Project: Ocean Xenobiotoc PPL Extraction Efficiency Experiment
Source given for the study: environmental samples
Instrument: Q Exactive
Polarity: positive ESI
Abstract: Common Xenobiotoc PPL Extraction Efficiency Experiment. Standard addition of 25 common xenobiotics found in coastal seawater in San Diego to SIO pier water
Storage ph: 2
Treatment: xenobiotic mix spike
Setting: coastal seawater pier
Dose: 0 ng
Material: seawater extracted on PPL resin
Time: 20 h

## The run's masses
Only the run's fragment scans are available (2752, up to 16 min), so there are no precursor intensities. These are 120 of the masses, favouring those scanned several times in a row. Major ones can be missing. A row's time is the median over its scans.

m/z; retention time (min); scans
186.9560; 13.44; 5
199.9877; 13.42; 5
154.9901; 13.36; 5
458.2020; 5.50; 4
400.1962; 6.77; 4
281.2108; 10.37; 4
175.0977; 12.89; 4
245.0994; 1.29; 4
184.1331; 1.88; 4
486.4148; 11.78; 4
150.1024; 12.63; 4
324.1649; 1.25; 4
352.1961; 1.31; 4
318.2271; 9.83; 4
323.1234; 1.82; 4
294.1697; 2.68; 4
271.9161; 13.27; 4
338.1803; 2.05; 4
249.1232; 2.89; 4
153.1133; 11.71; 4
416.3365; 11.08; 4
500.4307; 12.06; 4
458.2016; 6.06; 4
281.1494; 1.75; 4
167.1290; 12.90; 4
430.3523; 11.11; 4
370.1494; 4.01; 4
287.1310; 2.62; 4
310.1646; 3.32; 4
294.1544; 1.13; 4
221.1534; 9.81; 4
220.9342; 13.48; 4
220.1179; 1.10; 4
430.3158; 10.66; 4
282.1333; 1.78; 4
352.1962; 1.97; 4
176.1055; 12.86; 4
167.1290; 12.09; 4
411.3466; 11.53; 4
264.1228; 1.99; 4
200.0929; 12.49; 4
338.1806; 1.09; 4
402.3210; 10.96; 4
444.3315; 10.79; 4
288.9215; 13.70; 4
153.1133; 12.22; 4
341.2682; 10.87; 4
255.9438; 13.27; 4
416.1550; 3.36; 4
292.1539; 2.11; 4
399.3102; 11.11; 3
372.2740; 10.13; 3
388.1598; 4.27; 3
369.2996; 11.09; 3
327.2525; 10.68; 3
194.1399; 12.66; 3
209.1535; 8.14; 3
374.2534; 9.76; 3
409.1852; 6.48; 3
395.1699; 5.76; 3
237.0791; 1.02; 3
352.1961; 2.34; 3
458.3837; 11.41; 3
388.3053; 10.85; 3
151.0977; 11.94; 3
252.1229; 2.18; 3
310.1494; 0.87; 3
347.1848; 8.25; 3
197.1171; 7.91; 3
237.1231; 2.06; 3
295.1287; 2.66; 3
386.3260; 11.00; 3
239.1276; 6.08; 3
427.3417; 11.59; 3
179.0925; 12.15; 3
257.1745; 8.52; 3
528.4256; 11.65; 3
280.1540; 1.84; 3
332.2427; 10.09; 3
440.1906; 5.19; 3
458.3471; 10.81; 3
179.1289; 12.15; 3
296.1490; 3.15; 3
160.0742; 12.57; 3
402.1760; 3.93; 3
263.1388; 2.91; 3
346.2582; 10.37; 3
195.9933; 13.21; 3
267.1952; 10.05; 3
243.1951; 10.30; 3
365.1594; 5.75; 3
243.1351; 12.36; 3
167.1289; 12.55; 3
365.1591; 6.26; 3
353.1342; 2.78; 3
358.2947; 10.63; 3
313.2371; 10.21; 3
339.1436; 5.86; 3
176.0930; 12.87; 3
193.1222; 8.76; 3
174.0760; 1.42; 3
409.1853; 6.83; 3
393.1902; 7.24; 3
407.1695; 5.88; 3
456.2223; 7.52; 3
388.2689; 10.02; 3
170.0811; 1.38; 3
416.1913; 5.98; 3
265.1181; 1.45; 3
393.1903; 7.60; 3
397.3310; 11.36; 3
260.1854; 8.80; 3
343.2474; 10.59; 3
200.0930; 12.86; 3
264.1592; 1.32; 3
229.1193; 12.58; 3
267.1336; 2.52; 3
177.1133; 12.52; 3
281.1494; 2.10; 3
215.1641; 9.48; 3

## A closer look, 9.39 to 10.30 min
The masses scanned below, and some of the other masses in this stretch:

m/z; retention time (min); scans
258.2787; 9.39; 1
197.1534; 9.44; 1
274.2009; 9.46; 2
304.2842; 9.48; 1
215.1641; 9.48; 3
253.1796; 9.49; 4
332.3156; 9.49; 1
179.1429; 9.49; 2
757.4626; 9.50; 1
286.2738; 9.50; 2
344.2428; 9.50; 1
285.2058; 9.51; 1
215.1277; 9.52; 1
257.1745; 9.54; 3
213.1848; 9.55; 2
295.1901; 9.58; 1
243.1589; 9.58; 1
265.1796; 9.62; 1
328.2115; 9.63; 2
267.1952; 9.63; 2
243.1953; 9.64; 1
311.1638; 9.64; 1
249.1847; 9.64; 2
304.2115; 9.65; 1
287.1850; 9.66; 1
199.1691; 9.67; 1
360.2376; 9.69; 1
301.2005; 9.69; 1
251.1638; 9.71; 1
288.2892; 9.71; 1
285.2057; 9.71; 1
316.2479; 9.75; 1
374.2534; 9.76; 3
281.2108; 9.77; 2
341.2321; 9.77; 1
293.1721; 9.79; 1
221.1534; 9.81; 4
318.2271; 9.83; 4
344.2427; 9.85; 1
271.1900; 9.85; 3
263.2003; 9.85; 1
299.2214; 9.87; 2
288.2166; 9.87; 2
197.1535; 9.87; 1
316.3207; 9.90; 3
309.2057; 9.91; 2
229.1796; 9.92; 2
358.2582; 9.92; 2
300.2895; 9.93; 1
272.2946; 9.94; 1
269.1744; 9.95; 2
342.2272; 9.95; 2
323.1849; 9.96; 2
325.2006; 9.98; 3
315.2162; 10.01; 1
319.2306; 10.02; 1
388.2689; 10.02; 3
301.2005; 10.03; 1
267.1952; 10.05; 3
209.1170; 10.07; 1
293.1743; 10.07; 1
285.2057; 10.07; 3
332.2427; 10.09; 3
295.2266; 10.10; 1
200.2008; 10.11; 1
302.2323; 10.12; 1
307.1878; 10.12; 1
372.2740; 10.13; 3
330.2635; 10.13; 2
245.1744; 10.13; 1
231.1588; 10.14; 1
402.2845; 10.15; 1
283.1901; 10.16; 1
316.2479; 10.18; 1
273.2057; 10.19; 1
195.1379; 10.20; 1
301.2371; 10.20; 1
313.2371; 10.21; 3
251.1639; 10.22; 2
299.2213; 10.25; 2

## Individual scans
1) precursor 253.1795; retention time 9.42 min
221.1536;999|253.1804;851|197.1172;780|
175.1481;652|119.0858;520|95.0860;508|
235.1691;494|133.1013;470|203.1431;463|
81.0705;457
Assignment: Ion C15H25O3+, likely [M+H]+ of C15H24O3; structure open.
Peak assignments:
- 81.0705: C6H9+
- 95.0860: C7H11+
- 119.0858: C9H11+
- 175.1481: C13H19+
- 197.1172: C11H17O3+
- 203.1431: C14H19O+
- 221.1536: C14H21O2+
- 235.1691: C15H23O2+
- 253.1804: precursor

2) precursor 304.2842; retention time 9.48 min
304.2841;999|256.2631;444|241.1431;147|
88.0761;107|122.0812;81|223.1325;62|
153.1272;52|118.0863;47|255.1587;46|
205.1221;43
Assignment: The ion is C17H38NO3+.

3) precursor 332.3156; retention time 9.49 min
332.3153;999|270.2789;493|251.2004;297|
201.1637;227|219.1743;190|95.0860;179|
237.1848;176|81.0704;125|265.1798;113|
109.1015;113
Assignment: Best ion formula, uncertain: C19H42NO3+.
Peak assignments:
- 81.0704: C6H9+
- 95.0860: C7H11+
- 109.1015: C8H13+
- 270.2789: C17H36NO+
- 332.3153: precursor

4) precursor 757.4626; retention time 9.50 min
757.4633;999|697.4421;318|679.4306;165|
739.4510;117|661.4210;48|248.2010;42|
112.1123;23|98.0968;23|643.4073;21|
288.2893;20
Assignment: Ion C42H65N2O10+, likely [M+H]+ of C42H64N2O10; structure open.
Peak assignments:
- 98.0968: C6H12N+
- 112.1123: C7H14N+
- 248.2010: C16H26NO+
- 679.4306: C37H61NO10+•
- 697.4421: C40H61N2O8+
- 757.4633: precursor

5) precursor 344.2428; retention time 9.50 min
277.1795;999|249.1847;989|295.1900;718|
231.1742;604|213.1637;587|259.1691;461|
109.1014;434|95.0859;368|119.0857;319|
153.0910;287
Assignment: Ion C18H34NO5+, likely [M+NH4]+ of C18H30O5; structure open.
Peak assignments:
- 95.0859: C7H11+
- 109.1014: C8H13+
- 119.0857: C9H11+
- 153.0910: C9H13O2+
- 213.1637: C16H21+
- 231.1742: C16H23O+
- 249.1847: C16H25O2+
- 259.1691: C17H23O2+

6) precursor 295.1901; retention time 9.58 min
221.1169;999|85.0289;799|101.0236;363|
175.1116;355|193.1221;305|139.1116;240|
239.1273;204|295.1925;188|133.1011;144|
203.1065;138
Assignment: Ion C17H27O4+, likely [M+H]+ of C17H26O4; structure open.
Peak assignments:
- 85.0289: C4H5O2+
- 101.0236: C4H5O3+
- 139.1116: C9H15O+
- 175.1116: C12H15O+
- 193.1221: C12H17O2+
- 221.1169: C13H17O3+
- 295.1925: precursor

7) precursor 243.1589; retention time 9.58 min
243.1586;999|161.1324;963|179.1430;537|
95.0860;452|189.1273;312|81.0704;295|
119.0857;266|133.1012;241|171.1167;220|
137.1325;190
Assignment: Ion C13H23O4+, likely [M+H]+ of C13H22O4; structure open. Class: Fatty Acyls.
Peak assignments:
- 81.0704: C6H9+
- 95.0860: C7H11+
- 119.0857: C9H11+
- 137.1325: C10H17+
- 161.1324: C12H17+
- 171.1167: C13H15+
- 179.1430: C12H19O+
- 189.1273: C13H17O+
- 243.1586: precursor

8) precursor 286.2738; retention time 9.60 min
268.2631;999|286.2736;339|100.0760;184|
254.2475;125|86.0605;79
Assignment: Ion C17H36NO2+, likely [M+H]+ of C17H35NO2; structure open.

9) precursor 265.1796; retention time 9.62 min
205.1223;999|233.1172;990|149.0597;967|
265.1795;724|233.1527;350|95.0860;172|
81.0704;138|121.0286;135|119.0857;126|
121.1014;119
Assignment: Ion C16H25O3+, likely [M+H]+ of C16H24O3; structure open.
Peak assignments:
- 81.0704: C6H9+
- 95.0860: C7H11+
- 119.0857: C9H11+
- 121.0286: C7H5O2+
- 121.1014: C9H13+
- 149.0597: C9H9O2+
- 205.1223: C13H17O2+
- 265.1795: precursor

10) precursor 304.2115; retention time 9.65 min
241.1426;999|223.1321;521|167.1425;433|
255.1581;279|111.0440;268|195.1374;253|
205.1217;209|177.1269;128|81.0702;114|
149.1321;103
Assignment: The ion is C15H30NO5+. This scan alone may not settle the call.

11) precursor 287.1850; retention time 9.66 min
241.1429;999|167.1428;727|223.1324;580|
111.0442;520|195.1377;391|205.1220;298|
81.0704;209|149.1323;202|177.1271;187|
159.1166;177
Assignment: Ion C15H27O5+, likely [M+H]+ of C15H26O5; structure open.
Peak assignments:
- 81.0704: C6H9+
- 111.0442: C6H7O2+
- 149.1323: C11H17+
- 159.1166: C12H15+
- 167.1428: C11H19O+
- 177.1271: C12H17O+
- 195.1377: C12H19O2+
- 205.1220: C13H17O2+

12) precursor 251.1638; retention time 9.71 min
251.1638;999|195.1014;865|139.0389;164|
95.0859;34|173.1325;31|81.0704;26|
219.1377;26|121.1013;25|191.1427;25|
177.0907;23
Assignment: Tentatively 3,5-Di-Tert-Butyl-4-Hydroxybenzoic Acid, CC(C)(C)c1cc(C(=O)O)cc(C(C)(C)C)c1O or a related isomer (C15H22O3, [M+H]+). Class: Benzene and substituted derivatives.
Possible structures for C15H22O3 [M+H]+ (probability):
- 3,5-Di-Tert-Butyl-4-Hydroxybenzoic Acid, CC(C)(C)c1cc(C(=O)O)cc(C(C)(C)C)c1O (28%)
- something else (72%)
Peak assignments:
- 139.0389: C7H7O3+
- 195.1014: C11H15O3+
- 251.1638: precursor

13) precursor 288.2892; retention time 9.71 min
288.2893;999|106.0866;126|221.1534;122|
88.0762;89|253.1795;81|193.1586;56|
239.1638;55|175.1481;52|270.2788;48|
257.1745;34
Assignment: Best ion formula, uncertain: C17H38NO2+.

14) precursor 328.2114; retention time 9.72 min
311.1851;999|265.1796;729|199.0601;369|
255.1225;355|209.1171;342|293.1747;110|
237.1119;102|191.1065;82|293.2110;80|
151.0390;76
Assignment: Ion C17H30NO5+, likely [M+NH4]+ of C17H26O5; structure open.
Peak assignments:
- 151.0390: C8H7O3+
- 199.0601: C9H11O5+
- 209.1171: C12H17O3+
- 255.1225: C13H19O5+
- 265.1796: C16H25O3+
- 293.1747: C17H25O4+

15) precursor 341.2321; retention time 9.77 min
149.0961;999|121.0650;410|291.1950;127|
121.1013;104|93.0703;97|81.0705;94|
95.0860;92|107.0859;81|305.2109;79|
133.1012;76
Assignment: Ion C19H33O5+, likely [M+H]+ of C19H32O5; structure open.
Peak assignments:
- 81.0705: C6H9+
- 93.0703: C7H9+
- 95.0860: C7H11+
- 107.0859: C8H11+
- 121.0650: C8H9O+
- 121.1013: C9H13+
- 149.0961: C10H13O+

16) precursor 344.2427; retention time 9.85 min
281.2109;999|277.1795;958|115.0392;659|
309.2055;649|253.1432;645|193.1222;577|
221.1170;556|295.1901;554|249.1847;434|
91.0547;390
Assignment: Ion C18H34NO5+, likely [M+NH4]+ of C18H30O5; structure open.

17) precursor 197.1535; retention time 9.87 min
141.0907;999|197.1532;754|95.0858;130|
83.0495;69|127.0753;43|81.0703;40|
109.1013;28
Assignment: Ion C12H21O2+, likely [M+H]+ of C12H20O2; structure open.
Peak assignments:
- 81.0703: C6H9+
- 83.0495: C5H7O+
- 95.0858: C7H11+
- 127.0753: C7H11O2+
- 141.0907: C8H13O2+
- 197.1532: precursor

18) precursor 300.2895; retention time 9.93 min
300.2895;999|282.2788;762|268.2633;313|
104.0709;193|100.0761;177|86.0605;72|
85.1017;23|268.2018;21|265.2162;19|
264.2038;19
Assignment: The ion is C18H38NO2+.

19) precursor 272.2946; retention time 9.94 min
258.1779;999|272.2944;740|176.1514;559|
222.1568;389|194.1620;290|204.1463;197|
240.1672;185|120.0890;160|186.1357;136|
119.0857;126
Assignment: Unassigned.

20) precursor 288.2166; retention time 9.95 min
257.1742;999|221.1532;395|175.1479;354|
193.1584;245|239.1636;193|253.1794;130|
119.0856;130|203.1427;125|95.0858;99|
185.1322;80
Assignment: Ion C15H30NO4+, likely [M+NH4]+ of C15H26O4; structure open.

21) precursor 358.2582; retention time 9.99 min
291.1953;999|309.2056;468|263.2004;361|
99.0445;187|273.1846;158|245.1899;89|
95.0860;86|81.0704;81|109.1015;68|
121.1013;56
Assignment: Ion C19H36NO5+, likely [M+NH4]+ of C19H32O5; structure open.

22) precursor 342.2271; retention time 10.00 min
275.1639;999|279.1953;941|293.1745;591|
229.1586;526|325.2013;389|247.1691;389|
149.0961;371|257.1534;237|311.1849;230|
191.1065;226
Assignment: Ion C18H32NO5+, likely [M+NH4]+ of C18H28O5; structure open.

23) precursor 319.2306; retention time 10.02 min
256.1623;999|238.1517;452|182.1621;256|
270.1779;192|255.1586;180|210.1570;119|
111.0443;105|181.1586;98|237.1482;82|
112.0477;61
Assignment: Best ion formula, uncertain: C16H32NO5+. What was isolated is the M+1 isotope of that ion.

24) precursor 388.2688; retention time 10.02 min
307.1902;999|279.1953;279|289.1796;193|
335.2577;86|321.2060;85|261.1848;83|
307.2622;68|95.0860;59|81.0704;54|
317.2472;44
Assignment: Ion C20H38NO6+, likely [M+NH4]+ of C20H34O6; structure open.

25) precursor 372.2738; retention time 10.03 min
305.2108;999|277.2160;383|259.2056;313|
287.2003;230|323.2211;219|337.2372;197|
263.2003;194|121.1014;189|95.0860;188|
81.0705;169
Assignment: Ion C20H38NO5+, likely [M+NH4]+ of C20H34O5; structure open.

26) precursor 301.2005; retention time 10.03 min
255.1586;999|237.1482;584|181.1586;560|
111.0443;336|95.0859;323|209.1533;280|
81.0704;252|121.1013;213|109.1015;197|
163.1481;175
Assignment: Ion C16H29O5+, likely [M+H]+ of C16H28O5; structure open.
Peak assignments:
- 81.0704: C6H9+
- 95.0859: C7H11+
- 109.1015: C8H13+
- 111.0443: C6H7O2+
- 121.1013: C9H13+
- 163.1481: C12H19+
- 181.1586: C12H21O+
- 209.1533: C13H21O2+

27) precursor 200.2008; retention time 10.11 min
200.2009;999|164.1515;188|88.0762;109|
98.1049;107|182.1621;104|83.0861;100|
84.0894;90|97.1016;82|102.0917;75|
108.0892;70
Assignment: Ion C12H26NO+, likely [M+H]+ of C12H25NO; structure open.

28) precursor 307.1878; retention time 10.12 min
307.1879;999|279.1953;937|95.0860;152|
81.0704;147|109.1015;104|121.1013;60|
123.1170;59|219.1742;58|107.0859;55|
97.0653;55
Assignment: The ion is C16H28NaO4+. Another ion of the same compound would help confirm this.

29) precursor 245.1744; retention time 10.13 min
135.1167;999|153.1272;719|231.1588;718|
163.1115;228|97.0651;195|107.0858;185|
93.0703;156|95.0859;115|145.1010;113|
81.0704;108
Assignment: Ion C13H25O4+, likely [M+H]+ of C13H24O4; structure open. Class: Fatty Acyls.
Possible structures for C13H24O4 [M+H]+ (probability):
- Dimethyl undecanedioate, COC(=O)CCCCCCCCCC(=O)OC (14%)
- 12-methoxy-12-oxododecanoic acid, COC(=O)CCCCCCCCCCC(=O)O (4%)
- something else (82%)
Peak assignments:
- 81.0704: C6H9+
- 93.0703: C7H9+
- 95.0859: C7H11+
- 97.0651: C6H9O+
- 107.0858: C8H11+
- 135.1167: C10H15+
- 145.1010: C11H13+
- 153.1272: C10H17O+
- 163.1115: C11H15O+
- 231.1588: C12H23O4+

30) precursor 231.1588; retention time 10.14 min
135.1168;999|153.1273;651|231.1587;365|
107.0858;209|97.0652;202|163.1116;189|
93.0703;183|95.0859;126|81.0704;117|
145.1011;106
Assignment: Tentatively 11-methoxy-11-oxoundecanoic acid, COC(=O)CCCCCCCCCC(=O)O or a related isomer (C12H22O4, [M+H]+).
Possible structures for C12H22O4 [M+H]+ (probability):
- 11-methoxy-11-oxoundecanoic acid, COC(=O)CCCCCCCCCC(=O)O (11%)
- Dodecanedioic acid, O=C(O)CCCCCCCCCCC(=O)O (11%)
- something else (78%)
Peak assignments:
- 81.0704: C6H9+
- 93.0703: C7H9+
- 95.0859: C7H11+
- 97.0652: C6H9O+
- 107.0858: C8H11+
- 135.1168: C10H15+
- 145.1011: C11H13+
- 153.1273: C10H17O+
- 163.1116: C11H15O+
- 231.1587: precursor

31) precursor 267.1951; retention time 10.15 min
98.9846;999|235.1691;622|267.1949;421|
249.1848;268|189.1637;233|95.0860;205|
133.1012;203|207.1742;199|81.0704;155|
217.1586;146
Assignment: The ion is C16H27O3+.
Peak assignments:
- 81.0704: C6H9+
- 95.0860: C7H11+
- 189.1637: C14H21+
- 207.1742: C14H23O+
- 217.1586: C15H21O+
- 235.1691: C15H23O2+
- 249.1848: C16H25O2+
- 267.1949: precursor

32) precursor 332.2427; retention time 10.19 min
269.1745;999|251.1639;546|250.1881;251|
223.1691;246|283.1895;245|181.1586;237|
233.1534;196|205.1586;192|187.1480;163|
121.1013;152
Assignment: Ion C17H34NO5+, likely [M+NH4]+ of C17H30O5; structure open.
Peak assignments:
- 121.1013: C9H13+
- 181.1586: C12H21O+
- 187.1480: C14H19+
- 205.1586: C14H21O+
- 223.1691: C14H23O2+
- 233.1534: C15H21O2+
- 251.1639: C15H23O3+
- 269.1745: C15H25O4+

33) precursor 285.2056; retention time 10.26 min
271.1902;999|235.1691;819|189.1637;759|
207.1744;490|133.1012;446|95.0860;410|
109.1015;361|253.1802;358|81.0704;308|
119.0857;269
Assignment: Ion C16H29O4+, likely [M+H]+ of C16H28O4; structure open.
Peak assignments:
- 81.0704: C6H9+
- 95.0860: C7H11+
- 109.1015: C8H13+
- 119.0857: C9H11+
- 189.1637: C14H21+
- 207.1744: C14H23O+
- 235.1691: C15H23O2+
- 253.1802: C15H25O3+
- 271.1902: C15H27O4+

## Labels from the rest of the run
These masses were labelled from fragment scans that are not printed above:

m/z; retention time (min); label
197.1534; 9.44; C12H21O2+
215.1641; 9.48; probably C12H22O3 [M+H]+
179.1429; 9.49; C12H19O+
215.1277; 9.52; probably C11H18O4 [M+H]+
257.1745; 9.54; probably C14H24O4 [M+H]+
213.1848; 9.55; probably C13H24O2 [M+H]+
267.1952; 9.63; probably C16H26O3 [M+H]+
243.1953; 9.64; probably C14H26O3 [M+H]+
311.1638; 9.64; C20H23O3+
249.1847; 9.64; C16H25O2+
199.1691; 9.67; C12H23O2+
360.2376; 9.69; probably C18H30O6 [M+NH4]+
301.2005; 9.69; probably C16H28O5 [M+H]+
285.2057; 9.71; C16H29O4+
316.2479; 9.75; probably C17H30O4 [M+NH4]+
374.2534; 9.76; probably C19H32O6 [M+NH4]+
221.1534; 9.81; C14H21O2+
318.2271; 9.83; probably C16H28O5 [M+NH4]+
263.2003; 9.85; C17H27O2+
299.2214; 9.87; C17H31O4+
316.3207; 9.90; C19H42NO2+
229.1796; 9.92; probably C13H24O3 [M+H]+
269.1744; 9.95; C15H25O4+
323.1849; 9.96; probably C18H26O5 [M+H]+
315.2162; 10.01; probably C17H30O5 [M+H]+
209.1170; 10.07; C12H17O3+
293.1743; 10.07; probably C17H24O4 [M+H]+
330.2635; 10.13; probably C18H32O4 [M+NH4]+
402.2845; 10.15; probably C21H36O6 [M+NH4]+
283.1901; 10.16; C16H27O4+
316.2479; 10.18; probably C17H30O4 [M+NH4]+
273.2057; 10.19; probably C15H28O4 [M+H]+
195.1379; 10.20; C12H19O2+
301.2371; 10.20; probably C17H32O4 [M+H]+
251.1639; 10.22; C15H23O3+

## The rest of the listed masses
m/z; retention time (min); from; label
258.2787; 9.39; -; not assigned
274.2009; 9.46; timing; probably [M+NH4]+ of the molecule that gives 257.1745 (C14H24O4)
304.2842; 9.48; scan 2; probably C17H38NO3+
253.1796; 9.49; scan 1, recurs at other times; probably C15H24O3 [M+H]+ (perhaps background, or a peak's tail)
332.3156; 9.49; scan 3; tentatively C19H42NO3+
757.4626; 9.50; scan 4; probably C42H64N2O10 [M+H]+
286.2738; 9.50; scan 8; probably C17H35NO2 [M+H]+
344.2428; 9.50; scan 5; probably C18H30O5 [M+NH4]+
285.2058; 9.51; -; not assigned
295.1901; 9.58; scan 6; probably C17H26O4 [M+H]+
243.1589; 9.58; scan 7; probably C13H22O4 [M+H]+
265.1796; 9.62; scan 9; probably C16H24O3 [M+H]+
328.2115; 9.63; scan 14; probably C17H26O5 [M+NH4]+
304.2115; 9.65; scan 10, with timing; probably [M+NH4]+ of the molecule that gives 287.1850 (C15H26O5)
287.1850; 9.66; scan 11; probably C15H26O5 [M+H]+
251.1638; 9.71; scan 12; tentatively 3,5-Di-Tert-Butyl-4-Hydroxybenzoic Acid or an isomer, C15H22O3 [M+H]+, usually a lab contaminant
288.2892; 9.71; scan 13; tentatively C17H38NO2+
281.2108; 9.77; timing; probably [M+H-H2O]+ of the molecule that gives 316.2479 (C17H30O4)
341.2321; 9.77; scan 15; probably C19H32O5 [M+H]+
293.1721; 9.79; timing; probably [M+Na]+ of the molecule that gives 288.2166 (C15H26O4)
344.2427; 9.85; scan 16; probably C18H30O5 [M+NH4]+
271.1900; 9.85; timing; probably [M+H]+ of the molecule that gives 288.2166 (C15H26O4)
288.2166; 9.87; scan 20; probably C15H26O4 [M+NH4]+
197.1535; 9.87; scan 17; probably C12H20O2 [M+H]+
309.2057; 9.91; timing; probably [M+H-H2O]+ of the molecule that gives 344.2427 (C18H30O5)
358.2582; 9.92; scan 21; probably C19H32O5 [M+NH4]+
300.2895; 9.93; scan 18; probably C18H38NO2+
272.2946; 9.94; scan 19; not assigned
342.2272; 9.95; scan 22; probably C18H28O5 [M+NH4]+
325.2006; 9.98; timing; probably [M+H]+ of the molecule that gives 342.2272 (C18H28O5)
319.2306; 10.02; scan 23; perhaps an isotope peak of C16H32NO5+
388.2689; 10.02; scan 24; probably C20H34O6 [M+NH4]+
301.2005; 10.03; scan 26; probably C16H28O5 [M+H]+
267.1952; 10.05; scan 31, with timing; probably [M+H-H2O]+ of the molecule that gives 285.2057 (C16H28O4)
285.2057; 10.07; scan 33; probably C16H28O4 [M+H]+
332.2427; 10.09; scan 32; probably C17H30O5 [M+NH4]+
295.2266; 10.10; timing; probably [M+H-H2O]+ of the molecule that gives 330.2635 (C18H32O4)
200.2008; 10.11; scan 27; probably C12H25NO [M+H]+
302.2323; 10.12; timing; probably [M+NH4]+ of the molecule that gives 285.2057 (C16H28O4)
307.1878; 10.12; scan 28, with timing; probably [M+Na]+ of the molecule that gives 285.2057 (C16H28O4)
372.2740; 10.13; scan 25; probably C20H34O5 [M+NH4]+
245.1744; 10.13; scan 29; probably C13H24O4 [M+H]+
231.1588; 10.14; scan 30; tentatively 11-methoxy-11-oxoundecanoic acid or an isomer, C12H22O4 [M+H]+
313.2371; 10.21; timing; probably [M+H]+ of the molecule that gives 330.2635 (C18H32O4)
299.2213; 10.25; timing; probably [M+H]+ of the molecule that gives 316.2479 (C17H30O4)

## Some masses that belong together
- At 9.54 min, 2 masses probably come from one molecule, C14H24O4: 257.1745 [M+H]+ and 274.2009 [M+NH4]+.
- At 9.66 min, 2 masses probably come from one molecule, C15H26O5: 287.1850 [M+H]+ and 304.2115 [M+NH4]+.
- At 9.75 min, 2 masses probably come from one molecule, C17H30O4: 316.2479 [M+NH4]+ and 281.2108 [M+H-H2O]+.
- At 9.85 min, 2 masses probably come from one molecule, C18H30O5: 344.2427 [M+NH4]+ and 309.2057 [M+H-H2O]+.
- At 9.87 min, 3 masses probably come from one molecule, C15H26O4: 288.2166 [M+NH4]+, 271.1900 [M+H]+ and 293.1721 [M+Na]+.
- At 9.95 min, 2 masses probably come from one molecule, C18H28O5: 342.2272 [M+NH4]+ and 325.2006 [M+H]+.
- At 10.07 min, 4 masses probably come from one molecule, C16H28O4: 285.2057 [M+H]+, 307.1878 [M+Na]+, 302.2323 [M+NH4]+ and 267.1952 [M+H-H2O]+.
- At 10.13 min, 3 masses probably come from one molecule, C18H32O4: 330.2635 [M+NH4]+, 313.2371 [M+H]+ and 295.2266 [M+H-H2O]+.
- At 10.18 min, 2 masses probably come from one molecule, C17H30O4: 316.2479 [M+NH4]+ and 299.2213 [M+H]+.